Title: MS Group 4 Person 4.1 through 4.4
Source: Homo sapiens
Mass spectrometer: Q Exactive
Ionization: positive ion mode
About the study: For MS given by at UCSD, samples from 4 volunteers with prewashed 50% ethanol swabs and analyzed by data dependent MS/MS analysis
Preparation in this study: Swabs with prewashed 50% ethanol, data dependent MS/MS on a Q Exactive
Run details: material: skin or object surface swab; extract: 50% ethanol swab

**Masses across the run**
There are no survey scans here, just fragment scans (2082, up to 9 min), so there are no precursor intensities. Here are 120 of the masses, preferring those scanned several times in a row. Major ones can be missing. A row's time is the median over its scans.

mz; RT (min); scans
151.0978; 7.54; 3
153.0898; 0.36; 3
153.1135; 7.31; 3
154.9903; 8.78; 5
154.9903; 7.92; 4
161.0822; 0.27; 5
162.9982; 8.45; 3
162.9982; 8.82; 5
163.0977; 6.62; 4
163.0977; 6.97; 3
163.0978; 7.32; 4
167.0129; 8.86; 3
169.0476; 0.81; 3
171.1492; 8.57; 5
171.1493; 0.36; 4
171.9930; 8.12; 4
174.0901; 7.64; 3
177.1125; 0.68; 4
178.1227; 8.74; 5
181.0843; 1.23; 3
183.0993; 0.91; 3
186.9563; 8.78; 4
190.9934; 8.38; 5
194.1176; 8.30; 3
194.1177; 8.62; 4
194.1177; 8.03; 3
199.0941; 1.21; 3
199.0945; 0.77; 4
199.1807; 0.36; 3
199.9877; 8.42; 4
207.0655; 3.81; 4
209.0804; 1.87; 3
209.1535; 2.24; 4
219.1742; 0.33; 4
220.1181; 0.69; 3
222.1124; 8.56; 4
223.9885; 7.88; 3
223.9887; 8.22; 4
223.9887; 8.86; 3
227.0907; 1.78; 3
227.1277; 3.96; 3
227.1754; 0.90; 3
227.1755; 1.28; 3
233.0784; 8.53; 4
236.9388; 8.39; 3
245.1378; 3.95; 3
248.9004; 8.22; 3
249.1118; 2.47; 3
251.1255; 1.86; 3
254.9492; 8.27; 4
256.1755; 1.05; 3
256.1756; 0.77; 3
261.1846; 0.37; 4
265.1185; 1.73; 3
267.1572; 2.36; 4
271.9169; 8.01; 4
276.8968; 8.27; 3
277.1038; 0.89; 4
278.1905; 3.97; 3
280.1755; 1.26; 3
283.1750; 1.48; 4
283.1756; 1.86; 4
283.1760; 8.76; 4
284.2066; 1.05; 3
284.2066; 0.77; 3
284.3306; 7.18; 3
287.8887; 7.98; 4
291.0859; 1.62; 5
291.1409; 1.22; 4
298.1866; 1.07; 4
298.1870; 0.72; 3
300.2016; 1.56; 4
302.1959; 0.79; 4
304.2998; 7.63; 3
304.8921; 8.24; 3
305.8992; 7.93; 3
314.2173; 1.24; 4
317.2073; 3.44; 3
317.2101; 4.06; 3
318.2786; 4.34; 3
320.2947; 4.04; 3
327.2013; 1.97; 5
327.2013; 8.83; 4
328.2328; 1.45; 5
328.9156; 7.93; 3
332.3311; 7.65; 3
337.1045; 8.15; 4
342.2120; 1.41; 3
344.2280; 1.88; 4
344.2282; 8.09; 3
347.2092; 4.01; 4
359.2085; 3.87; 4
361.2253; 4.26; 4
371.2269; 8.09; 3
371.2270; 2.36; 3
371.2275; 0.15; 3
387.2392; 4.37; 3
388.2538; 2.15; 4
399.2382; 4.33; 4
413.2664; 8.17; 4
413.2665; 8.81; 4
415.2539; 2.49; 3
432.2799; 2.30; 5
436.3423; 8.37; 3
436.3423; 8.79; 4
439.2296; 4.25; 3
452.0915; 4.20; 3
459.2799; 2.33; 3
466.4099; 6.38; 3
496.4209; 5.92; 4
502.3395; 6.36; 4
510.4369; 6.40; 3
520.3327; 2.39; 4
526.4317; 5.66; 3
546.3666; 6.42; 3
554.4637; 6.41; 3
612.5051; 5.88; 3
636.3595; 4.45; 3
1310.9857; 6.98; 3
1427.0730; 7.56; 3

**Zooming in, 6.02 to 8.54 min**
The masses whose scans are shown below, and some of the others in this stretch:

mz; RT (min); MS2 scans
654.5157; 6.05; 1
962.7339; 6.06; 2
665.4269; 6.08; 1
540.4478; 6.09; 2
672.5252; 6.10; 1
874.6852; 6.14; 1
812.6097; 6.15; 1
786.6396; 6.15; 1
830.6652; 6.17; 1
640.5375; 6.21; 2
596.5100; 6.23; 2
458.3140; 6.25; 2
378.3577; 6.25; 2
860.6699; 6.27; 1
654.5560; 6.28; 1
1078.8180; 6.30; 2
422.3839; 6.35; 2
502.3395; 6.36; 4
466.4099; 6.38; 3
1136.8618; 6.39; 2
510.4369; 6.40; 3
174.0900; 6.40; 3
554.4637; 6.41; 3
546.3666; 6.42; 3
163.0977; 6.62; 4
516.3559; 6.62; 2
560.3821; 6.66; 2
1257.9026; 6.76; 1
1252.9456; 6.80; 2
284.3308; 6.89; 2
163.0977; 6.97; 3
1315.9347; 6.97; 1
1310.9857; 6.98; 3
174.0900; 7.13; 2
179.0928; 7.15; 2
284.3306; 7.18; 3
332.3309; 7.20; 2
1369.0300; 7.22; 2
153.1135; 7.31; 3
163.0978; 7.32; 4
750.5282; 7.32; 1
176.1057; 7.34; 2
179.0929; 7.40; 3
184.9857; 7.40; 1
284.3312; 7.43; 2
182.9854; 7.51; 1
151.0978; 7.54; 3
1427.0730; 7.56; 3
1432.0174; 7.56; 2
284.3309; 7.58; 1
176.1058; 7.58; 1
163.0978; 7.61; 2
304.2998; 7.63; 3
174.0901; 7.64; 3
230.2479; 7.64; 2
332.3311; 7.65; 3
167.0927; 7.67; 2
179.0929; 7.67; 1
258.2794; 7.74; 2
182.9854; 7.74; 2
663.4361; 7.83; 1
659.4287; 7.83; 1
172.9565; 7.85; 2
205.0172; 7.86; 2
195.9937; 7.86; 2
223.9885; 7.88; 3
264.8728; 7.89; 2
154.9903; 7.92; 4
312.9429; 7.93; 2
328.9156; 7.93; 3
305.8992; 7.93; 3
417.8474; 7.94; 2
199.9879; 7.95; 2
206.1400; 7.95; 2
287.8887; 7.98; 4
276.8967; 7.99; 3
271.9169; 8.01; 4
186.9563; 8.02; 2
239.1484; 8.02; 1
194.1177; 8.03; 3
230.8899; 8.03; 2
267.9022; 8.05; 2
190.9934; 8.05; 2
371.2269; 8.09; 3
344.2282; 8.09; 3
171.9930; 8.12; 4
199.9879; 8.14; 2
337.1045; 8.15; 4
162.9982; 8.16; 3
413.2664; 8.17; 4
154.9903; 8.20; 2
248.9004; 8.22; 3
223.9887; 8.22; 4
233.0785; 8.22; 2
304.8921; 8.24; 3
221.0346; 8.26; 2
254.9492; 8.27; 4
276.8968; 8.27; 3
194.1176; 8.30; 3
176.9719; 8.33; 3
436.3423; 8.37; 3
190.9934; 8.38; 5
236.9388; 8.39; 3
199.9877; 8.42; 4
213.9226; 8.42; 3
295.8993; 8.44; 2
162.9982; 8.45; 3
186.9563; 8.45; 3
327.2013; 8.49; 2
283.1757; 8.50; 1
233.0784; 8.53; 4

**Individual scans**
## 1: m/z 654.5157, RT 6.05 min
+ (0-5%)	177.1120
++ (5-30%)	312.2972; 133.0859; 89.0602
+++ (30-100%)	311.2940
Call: Likely CCCCCCCCCCCCCCCCCC(=O)OCCOCCOCCOCCOCCOCCOCCOCCO or a close isomer (C34H68O10, [M+NH4]+).
Peak formulas, by exact mass: 311.2940 C20H39O2+

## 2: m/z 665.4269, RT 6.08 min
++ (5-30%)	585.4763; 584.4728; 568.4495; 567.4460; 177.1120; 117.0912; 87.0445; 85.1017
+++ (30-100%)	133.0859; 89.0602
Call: By mass alone: 117.0912 C6H13O2+, 89.0602 C4H9O2+, 87.0445 C4H7O2+, 85.1017 C6H13+. No formula scored well. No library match.

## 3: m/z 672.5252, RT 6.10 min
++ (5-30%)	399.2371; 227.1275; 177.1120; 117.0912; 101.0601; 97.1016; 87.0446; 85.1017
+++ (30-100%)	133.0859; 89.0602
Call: Likely formula C34H70O11 ([M+NH4]+, ion C34H74NO11+). Class: Organooxygen compounds.
Peak formulas, by exact mass: 227.1275 C12H19O4+ | 117.0912 C6H13O2+ | 101.0601 C5H9O2+ | 97.1016 C7H13+ | 89.0602 C4H9O2+ | 87.0446 C4H7O2+ | 85.1017 C6H13+
Ranked candidates for C34H70O11 [M+NH4]+: CCCCCCCCCCCCCCOCCOCCOCCOCCOCCOCCOCCOCCOCCOCCO (0.21) | none of these (0.79)

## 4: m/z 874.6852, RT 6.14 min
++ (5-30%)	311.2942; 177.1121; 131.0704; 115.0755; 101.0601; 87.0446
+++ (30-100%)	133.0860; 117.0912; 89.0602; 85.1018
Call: Likely formula C45H92O14 ([M+NH4]+, ion C45H96NO14+). Class: Organooxygen compounds.
Peak formulas, by exact mass: 311.2942 C20H39O2+ | 131.0704 C6H11O3+ | 117.0912 C6H13O2+ | 115.0755 C6H11O2+ | 101.0601 C5H9O2+ | 89.0602 C4H9O2+ | 87.0446 C4H7O2+ | 85.1018 C6H13+
Ranked candidates for C45H92O14 [M+NH4]+: CCCCCCCCCCCCCCOCCOCCOCCOCC(C)OCC(C)OCC(C)OCC(C)OCC(C)OCCOCCOCCOCCOCCO (in silico) (0.09) | CCCCCCCCCCCCCCOCCOCCOCC(C)OCC(C)OCC(C)OCC(C)OCC(C)OCCOCCOCCOCCOCCOCCO (in silico) (0.03) | none of these (0.88)

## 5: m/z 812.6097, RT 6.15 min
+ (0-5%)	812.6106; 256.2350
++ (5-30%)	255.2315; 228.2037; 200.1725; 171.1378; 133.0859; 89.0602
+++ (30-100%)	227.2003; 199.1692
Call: Likely CCCCCCCCCCCC(=O)OCCOCCOCCOCCOCCOCCOCCOCCOCCOCCOC(=O)CCCCCCCCC or a close isomer (C42H82O13, [M+NH4]+). Class: Glycerolipids.
Peak formulas, by exact mass: 812.6106 precursor | 255.2315 C16H31O2+ | 227.2003 C14H27O2+ | 199.1692 C12H23O2+ | 171.1378 C10H19O2+ | 89.0602 C4H9O2+

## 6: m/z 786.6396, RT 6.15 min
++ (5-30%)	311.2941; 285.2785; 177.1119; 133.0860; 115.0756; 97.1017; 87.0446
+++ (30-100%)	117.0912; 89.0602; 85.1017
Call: By mass alone: 117.0912 C6H13O2+, 115.0756 C6H11O2+, 97.1017 C7H13+, 89.0602 C4H9O2+, 87.0446 C4H7O2+, 85.1017 C6H13+. No formula scored well. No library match.

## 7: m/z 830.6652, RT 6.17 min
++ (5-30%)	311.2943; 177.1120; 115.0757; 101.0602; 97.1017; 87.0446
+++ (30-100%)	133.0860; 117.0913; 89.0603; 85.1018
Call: By mass alone: 117.0913 C6H13O2+, 115.0757 C6H11O2+, 101.0602 C5H9O2+, 97.1017 C7H13+, 89.0603 C4H9O2+, 87.0446 C4H7O2+, 85.1018 C6H13+. No formula scored well. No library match.

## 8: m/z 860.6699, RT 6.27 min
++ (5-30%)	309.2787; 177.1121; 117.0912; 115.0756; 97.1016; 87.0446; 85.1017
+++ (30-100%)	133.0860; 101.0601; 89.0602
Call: [M+NH4]+ of C44H90O14; a weak lead is CCCCCCCCCCCCCCCCCCOCCOCCOCCOCCOCCOCCOCCOCCOCCOCCOCCOCCOCCO or something close to it.
Peak formulas, by exact mass: 309.2787 C20H37O2+ | 117.0912 C6H13O2+ | 115.0756 C6H11O2+ | 101.0601 C5H9O2+ | 97.1016 C7H13+ | 89.0602 C4H9O2+ | 87.0446 C4H7O2+ | 85.1017 C6H13+

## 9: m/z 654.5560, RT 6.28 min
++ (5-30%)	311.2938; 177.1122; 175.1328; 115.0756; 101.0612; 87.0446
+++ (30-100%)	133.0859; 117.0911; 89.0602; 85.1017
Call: By mass alone: 117.0911 C6H13O2+, 115.0756 C6H11O2+, 89.0602 C4H9O2+, 87.0446 C4H7O2+, 85.1017 C6H13+. No formula scored well. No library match.

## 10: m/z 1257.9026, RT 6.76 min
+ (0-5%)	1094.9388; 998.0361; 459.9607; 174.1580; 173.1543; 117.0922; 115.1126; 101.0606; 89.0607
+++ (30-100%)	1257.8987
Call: By mass alone: 173.1543 C10H21O2+, 115.1126 C7H15O+, 101.0606 C5H9O2+. No formula scored well. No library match.

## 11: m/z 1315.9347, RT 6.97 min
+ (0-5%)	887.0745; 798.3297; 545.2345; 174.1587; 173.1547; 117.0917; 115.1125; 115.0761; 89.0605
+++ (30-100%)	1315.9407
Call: By mass alone: 173.1547 C10H21O2+, 117.0917 C6H13O2+, 115.1125 C7H15O+, 115.0761 C6H11O2+, 89.0605 C4H9O2+. No formula scored well. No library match.

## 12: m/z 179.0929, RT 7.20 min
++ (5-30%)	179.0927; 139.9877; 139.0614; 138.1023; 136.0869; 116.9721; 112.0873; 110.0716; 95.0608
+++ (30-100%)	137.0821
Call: Likely formula C8H10N4O ([M+H]+, ion C8H11N4O+).
Peak formulas, by exact mass: 179.0927 precursor | 139.0614 C5H7N4O+ (loss of C3H4) | 137.0821 C6H9N4+ (loss of C2H2O) | 136.0869 C7H10N3+ (loss of HNCO) | 112.0873 C5H10N3+ (loss of C3HNO) | 110.0716 C5H8N3+ (loss of C3H3NO) | 95.0608 C5H7N2+ (loss of C3H4N2O)

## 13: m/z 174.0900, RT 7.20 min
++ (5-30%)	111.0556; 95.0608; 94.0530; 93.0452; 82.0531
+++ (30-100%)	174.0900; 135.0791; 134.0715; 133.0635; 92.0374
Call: By mass alone: 134.0715 C7H8N3+, 95.0608 C5H7N2+. No formula scored well. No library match.

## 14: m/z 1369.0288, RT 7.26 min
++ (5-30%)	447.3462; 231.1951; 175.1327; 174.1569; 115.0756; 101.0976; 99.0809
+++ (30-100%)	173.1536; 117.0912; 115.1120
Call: By mass alone: 117.0912 C6H13O2+, 115.1120 C7H15O+, 115.0756 C6H11O2+, 99.0809 C6H11O+. No formula scored well. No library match.

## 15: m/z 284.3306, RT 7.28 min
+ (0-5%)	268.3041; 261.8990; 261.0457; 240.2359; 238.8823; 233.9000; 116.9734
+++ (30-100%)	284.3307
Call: Composition C19H42N+; not identified further. This scan alone may not settle the call.

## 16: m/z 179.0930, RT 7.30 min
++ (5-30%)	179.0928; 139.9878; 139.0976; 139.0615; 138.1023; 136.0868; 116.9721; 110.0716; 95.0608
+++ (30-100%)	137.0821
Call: Likely formula C8H10N4O ([M+H]+, ion C8H11N4O+).
Peak formulas, by exact mass: 179.0928 precursor | 139.0615 C5H7N4O+ (loss of C3H4) | 137.0821 C6H9N4+ (loss of C2H2O) | 136.0868 C7H10N3+ (loss of HNCO) | 110.0716 C5H8N3+ (loss of C3H3NO) | 95.0608 C5H7N2+ (loss of C3H4N2O)

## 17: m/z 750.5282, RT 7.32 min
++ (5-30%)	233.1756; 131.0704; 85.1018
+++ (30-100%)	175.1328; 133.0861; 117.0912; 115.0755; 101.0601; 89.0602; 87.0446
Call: Tentative formulas, best first: C39H77NO10P+ 0.67. The first would be C39H76NO10P as [M+H]+. Assuming C39H77NO10P+: fragments: 233.1756 C12H25O4+, 175.1328 C9H19O3+, 131.0704 C6H11O3+, 117.0912 C6H13O2+, 115.0755 C6H11O2+, 101.0601 C5H9O2+, 87.0446 C4H7O2+, 85.1018 C6H13+. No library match.

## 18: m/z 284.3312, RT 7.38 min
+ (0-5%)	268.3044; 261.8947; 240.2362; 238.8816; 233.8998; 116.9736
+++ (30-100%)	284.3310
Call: Composition C19H42N+; not identified further. This scan alone may not settle the call.

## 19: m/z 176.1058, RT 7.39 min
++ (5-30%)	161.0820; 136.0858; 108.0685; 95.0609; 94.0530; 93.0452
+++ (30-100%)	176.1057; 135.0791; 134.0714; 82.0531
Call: By mass alone: 134.0714 C7H8N3+. No formula scored well. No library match.

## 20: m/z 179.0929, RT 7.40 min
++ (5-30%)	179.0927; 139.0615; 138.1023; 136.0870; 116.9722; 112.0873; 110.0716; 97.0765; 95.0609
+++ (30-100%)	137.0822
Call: Likely formula C8H10N4O ([M+H]+, ion C8H11N4O+).
Peak formulas, by exact mass: 179.0927 precursor | 139.0615 C5H7N4O+ (loss of C3H4) | 137.0822 C6H9N4+ (loss of C2H2O) | 136.0870 C7H10N3+ (loss of HNCO) | 112.0873 C5H10N3+ (loss of C3HNO) | 110.0716 C5H8N3+ (loss of C3H3NO) | 97.0765 C5H9N2+ (loss of C3H2N2O) | 95.0609 C5H7N2+ (loss of C3H4N2O)

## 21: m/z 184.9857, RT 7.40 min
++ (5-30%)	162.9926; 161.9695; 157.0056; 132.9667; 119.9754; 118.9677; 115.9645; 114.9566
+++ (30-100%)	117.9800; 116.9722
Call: Reads as inorganic or metal-containing ion.

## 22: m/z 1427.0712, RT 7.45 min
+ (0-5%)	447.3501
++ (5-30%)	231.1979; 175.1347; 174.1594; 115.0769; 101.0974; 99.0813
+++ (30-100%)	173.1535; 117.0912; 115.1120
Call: By mass alone: 117.0912 C6H13O2+, 115.1120 C7H15O+, 99.0813 C6H11O+. No formula scored well. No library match.

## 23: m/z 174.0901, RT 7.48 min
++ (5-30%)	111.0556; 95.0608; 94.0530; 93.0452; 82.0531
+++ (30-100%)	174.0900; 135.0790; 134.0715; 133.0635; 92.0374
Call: By mass alone: 134.0715 C7H8N3+. No formula scored well. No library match.

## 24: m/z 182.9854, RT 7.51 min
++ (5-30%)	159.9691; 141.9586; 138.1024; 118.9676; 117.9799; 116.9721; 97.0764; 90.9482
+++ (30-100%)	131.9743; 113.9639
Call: Reads as inorganic or metal-containing ion.

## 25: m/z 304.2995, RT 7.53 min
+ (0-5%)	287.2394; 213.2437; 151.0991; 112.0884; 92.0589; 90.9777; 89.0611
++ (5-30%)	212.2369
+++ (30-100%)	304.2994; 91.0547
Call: Benzododecinium, CCCCCCCCCCCC[N+](C)(C)Cc1ccccc1 or a close isomer (C21H38N, [M]+). Class: Benzene and substituted derivatives. This scan alone may not settle the call.
Peak formulas, by exact mass: 304.2994 precursor | 212.2369 C14H30N+ (loss of C7H8) | 91.0547 C7H7+

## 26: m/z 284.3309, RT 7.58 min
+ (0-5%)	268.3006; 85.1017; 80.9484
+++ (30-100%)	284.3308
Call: Composition C19H42N+; not identified further.
Peak formulas, by exact mass: 284.3308 precursor | 268.3006 C18H38N+ (loss of CH4) | 85.1017 C6H13+

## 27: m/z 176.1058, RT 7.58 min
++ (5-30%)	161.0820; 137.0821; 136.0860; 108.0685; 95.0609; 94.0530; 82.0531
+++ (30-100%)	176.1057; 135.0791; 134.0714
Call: By mass alone: 134.0714 C7H8N3+. No formula scored well. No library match.

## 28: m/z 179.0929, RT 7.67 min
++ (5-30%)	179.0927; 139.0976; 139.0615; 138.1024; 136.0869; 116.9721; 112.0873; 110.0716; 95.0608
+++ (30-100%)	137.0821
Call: Likely formula C8H10N4O ([M+H]+, ion C8H11N4O+).
Peak formulas, by exact mass: 179.0927 precursor | 139.0615 C5H7N4O+ (loss of C3H4) | 137.0821 C6H9N4+ (loss of C2H2O) | 136.0869 C7H10N3+ (loss of HNCO) | 112.0873 C5H10N3+ (loss of C3HNO) | 110.0716 C5H8N3+ (loss of C3H3NO) | 95.0608 C5H7N2+ (loss of C3H4N2O)

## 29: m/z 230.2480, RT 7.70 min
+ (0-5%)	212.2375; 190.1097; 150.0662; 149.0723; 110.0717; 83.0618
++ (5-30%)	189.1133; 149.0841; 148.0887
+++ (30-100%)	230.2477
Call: Ion formula probably C14H32NO+.

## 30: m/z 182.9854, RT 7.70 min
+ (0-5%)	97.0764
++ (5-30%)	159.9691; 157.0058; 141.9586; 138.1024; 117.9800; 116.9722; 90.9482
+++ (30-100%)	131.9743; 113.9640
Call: Reads as inorganic or metal-containing ion.

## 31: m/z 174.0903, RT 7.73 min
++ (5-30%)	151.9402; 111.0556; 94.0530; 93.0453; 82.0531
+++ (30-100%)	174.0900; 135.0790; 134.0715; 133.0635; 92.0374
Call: By mass alone: 134.0715 C7H8N3+. No formula scored well. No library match.

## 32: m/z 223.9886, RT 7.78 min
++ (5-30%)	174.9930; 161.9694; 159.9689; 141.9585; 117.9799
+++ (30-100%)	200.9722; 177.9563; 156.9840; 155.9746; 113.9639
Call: Reads as inorganic or metal-containing ion.

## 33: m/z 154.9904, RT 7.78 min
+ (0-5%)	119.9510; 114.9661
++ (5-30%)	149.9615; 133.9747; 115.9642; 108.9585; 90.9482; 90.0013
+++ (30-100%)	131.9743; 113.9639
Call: Reads as inorganic or metal-containing ion.

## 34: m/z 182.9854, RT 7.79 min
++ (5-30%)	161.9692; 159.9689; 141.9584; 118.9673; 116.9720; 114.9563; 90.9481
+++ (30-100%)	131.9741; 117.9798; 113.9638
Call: Reads as inorganic or metal-containing ion.

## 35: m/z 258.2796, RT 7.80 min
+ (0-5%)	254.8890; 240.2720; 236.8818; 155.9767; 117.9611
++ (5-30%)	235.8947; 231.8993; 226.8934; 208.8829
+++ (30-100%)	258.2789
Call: Ion formula probably C16H36NO+. This scan alone may not settle the call.

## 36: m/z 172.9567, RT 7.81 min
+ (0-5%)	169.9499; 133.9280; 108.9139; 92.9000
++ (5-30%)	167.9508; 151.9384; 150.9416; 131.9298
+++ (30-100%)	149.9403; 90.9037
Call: Reads as inorganic or metal-containing ion.

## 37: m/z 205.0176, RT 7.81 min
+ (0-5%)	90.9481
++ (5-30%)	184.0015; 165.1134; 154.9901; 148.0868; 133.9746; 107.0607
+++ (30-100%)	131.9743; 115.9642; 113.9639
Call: Reads as inorganic or metal-containing ion.

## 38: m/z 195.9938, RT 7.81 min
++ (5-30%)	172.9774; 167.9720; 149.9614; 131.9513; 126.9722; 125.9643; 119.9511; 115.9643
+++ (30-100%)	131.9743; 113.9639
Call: Reads as inorganic or metal-containing ion.

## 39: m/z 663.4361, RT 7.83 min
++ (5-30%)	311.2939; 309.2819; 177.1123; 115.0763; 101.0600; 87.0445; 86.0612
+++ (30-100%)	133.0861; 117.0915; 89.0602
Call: By mass alone: 117.0915 C6H13O2+, 115.0763 C6H11O2+, 101.0600 C5H9O2+, 89.0602 C4H9O2+, 87.0445 C4H7O2+. No formula scored well. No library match.

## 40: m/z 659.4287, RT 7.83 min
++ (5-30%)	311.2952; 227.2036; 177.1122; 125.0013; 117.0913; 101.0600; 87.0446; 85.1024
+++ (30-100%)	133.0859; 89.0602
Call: Ion formula probably C42H59O6+.
Peak formulas, by exact mass: 311.2952 C20H39O2+ | 117.0913 C6H13O2+ | 101.0600 C5H9O2+ | 87.0446 C4H7O2+
Ranked candidates for C42H58O6 [M+H]+: Fucoxanthin, CC(=O)OC1CC(C)(C)C(=C=CC(C)=CC=CC(C)=CC=CC=C(C)C=CC=C(C)C(=O)CC23OC2(C)CC(O)CC3(C)C)C(C)(O)C1 (0.21) | none of these (0.79)

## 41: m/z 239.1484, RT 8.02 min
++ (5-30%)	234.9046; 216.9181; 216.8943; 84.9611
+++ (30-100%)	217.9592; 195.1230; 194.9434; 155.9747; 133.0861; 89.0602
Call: [M+H]+ of C10H22O6; a weak lead is pentaethylene glycol, OCCOCCOCCOCCOCCO or something close to it. Much of the strong signal is not assigned to this ion.

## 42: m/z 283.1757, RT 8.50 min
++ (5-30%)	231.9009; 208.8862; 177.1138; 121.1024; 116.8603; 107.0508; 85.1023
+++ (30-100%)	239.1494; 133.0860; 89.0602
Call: Likely Hexaethylene glycol, OCCOCCOCCOCCOCCOCCO or a close isomer (C12H26O7, [M+H]+). Class: Organooxygen compounds.
Peak formulas, by exact mass: 239.1494 C10H23O6+ (loss of C2H4O) | 89.0602 C4H9O2+ | 85.1023 C6H13+
Ranked candidates for C12H26O7 [M+H]+: Hexaethylene glycol, OCCOCCOCCOCCOCCOCCO (0.43) | none of these (0.57)

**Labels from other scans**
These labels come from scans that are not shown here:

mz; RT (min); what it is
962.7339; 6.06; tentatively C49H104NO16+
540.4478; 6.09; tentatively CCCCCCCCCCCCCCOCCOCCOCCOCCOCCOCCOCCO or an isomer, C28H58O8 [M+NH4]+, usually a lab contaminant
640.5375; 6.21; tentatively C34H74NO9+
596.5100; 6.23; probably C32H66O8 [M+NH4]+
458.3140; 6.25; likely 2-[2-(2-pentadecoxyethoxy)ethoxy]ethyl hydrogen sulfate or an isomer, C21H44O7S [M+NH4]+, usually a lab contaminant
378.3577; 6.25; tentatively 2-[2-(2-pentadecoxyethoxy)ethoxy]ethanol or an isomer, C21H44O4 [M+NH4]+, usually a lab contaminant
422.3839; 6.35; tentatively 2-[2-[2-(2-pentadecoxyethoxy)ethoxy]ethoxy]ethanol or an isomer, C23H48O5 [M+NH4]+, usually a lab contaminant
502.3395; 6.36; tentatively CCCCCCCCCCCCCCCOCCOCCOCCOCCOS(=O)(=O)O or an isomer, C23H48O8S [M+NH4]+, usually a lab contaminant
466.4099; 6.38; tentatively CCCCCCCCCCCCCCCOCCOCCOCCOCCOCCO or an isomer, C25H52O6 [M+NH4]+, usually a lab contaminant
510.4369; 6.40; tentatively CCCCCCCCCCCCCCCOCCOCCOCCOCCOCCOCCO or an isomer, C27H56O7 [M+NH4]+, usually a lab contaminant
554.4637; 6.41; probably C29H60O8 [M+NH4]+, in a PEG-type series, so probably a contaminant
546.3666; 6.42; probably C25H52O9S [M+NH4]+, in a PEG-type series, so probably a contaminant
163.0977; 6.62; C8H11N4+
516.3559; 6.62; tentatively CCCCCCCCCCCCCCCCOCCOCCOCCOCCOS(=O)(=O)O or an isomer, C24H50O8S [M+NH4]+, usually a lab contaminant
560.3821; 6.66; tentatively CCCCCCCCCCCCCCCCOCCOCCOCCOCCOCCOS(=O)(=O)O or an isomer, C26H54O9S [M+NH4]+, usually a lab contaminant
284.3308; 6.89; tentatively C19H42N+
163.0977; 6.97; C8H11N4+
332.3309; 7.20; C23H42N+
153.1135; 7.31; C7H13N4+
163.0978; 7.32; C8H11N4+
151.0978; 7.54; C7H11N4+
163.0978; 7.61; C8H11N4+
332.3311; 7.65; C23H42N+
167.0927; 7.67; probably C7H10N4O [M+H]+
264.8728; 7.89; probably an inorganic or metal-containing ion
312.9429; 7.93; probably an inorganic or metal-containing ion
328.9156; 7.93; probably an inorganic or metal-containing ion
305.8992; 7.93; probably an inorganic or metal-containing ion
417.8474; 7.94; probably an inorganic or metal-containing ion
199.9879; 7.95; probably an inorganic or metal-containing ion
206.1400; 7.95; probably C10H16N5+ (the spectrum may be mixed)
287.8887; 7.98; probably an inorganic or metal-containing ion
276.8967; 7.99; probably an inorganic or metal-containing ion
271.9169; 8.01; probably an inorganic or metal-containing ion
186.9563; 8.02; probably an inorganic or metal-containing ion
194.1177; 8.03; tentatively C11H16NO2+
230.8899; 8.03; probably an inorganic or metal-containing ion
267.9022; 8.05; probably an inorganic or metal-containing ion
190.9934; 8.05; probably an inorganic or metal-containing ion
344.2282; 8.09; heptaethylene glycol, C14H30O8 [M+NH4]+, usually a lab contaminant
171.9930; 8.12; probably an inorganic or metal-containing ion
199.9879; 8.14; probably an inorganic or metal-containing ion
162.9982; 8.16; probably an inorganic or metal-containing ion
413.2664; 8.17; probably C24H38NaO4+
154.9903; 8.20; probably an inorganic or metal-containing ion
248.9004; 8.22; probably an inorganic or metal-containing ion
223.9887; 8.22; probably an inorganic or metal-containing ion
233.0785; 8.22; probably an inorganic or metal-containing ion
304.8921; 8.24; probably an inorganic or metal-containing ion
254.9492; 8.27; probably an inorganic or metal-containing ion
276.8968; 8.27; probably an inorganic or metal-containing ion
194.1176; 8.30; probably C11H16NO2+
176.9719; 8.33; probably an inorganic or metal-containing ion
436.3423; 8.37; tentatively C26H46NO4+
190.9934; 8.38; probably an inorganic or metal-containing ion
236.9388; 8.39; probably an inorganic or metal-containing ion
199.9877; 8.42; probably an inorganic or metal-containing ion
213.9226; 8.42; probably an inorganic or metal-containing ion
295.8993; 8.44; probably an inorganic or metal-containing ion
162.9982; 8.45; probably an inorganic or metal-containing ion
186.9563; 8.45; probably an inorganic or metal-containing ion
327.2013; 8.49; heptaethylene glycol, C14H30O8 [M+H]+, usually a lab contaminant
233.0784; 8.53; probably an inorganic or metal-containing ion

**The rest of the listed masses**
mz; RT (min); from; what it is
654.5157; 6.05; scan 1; likely CCCCCCCCCCCCCCCCCC(=O)OCCOCCOCCOCCOCCOCCOCCOCCO or an isomer, C34H68O10 [M+NH4]+, usually a lab contaminant
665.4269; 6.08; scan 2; unlabelled
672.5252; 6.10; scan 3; probably C34H70O11 [M+NH4]+, in a PEG-type series, so probably a contaminant
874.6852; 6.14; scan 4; probably C45H92O14 [M+NH4]+
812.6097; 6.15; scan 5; likely CCCCCCCCCCCC(=O)OCCOCCOCCOCCOCCOCCOCCOCCOCCOCCOC(=O)CCCCCCCCC or an isomer, C42H82O13 [M+NH4]+, usually a lab contaminant
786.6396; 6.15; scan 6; unlabelled
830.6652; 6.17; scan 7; unlabelled
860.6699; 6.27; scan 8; tentatively CCCCCCCCCCCCCCCCCCOCCOCCOCCOCCOCCOCCOCCOCCOCCOCCOCCOCCOCCO or an isomer, C44H90O14 [M+NH4]+, usually a lab contaminant
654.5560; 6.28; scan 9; unlabelled
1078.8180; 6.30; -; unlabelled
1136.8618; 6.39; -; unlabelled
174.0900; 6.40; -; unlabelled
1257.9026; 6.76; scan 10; unlabelled
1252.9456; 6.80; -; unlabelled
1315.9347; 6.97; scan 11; unlabelled
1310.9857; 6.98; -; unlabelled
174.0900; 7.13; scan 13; unlabelled
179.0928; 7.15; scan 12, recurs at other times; probably C8H10N4O [M+H]+ (perhaps background, or a peak's tail)
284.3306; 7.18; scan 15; probably C19H42N+
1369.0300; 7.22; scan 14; unlabelled
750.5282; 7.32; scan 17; unlabelled
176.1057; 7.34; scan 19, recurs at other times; unlabelled (perhaps background, or a peak's tail)
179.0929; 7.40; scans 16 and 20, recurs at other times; probably C8H10N4O [M+H]+ (perhaps background, or a peak's tail)
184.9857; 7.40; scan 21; probably an inorganic or metal-containing ion
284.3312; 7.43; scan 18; probably C19H42N+
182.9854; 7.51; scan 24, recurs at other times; probably an inorganic or metal-containing ion (perhaps background, or a peak's tail)
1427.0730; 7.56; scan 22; unlabelled
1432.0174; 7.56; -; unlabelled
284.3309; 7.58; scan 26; C19H42N+
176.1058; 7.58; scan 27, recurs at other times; unlabelled (perhaps background, or a peak's tail)
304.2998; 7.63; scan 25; likely Benzododecinium or an isomer, C21H38N [M]+, usually a lab contaminant
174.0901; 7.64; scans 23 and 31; unlabelled
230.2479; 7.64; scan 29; tentatively C14H32NO+
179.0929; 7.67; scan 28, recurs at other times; probably C8H10N4O [M+H]+ (perhaps background, or a peak's tail)
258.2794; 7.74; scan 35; tentatively C16H36NO+
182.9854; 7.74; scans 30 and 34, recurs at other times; probably an inorganic or metal-containing ion (perhaps background, or a peak's tail)
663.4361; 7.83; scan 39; unlabelled
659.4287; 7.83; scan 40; tentatively C42H59O6+
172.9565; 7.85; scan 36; probably an inorganic or metal-containing ion
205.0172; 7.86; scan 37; probably an inorganic or metal-containing ion
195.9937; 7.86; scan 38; probably an inorganic or metal-containing ion
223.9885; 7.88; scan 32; probably an inorganic or metal-containing ion
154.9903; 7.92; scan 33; probably an inorganic or metal-containing ion
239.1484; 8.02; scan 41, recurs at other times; tentatively pentaethylene glycol or an isomer, C10H22O6 [M+H]+ (the spectrum may be mixed), usually a lab contaminant (perhaps background, or a peak's tail)
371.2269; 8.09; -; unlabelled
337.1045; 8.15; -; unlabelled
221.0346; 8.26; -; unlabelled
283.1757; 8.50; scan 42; likely Hexaethylene glycol or an isomer, C12H26O7 [M+H]+, usually a lab contaminant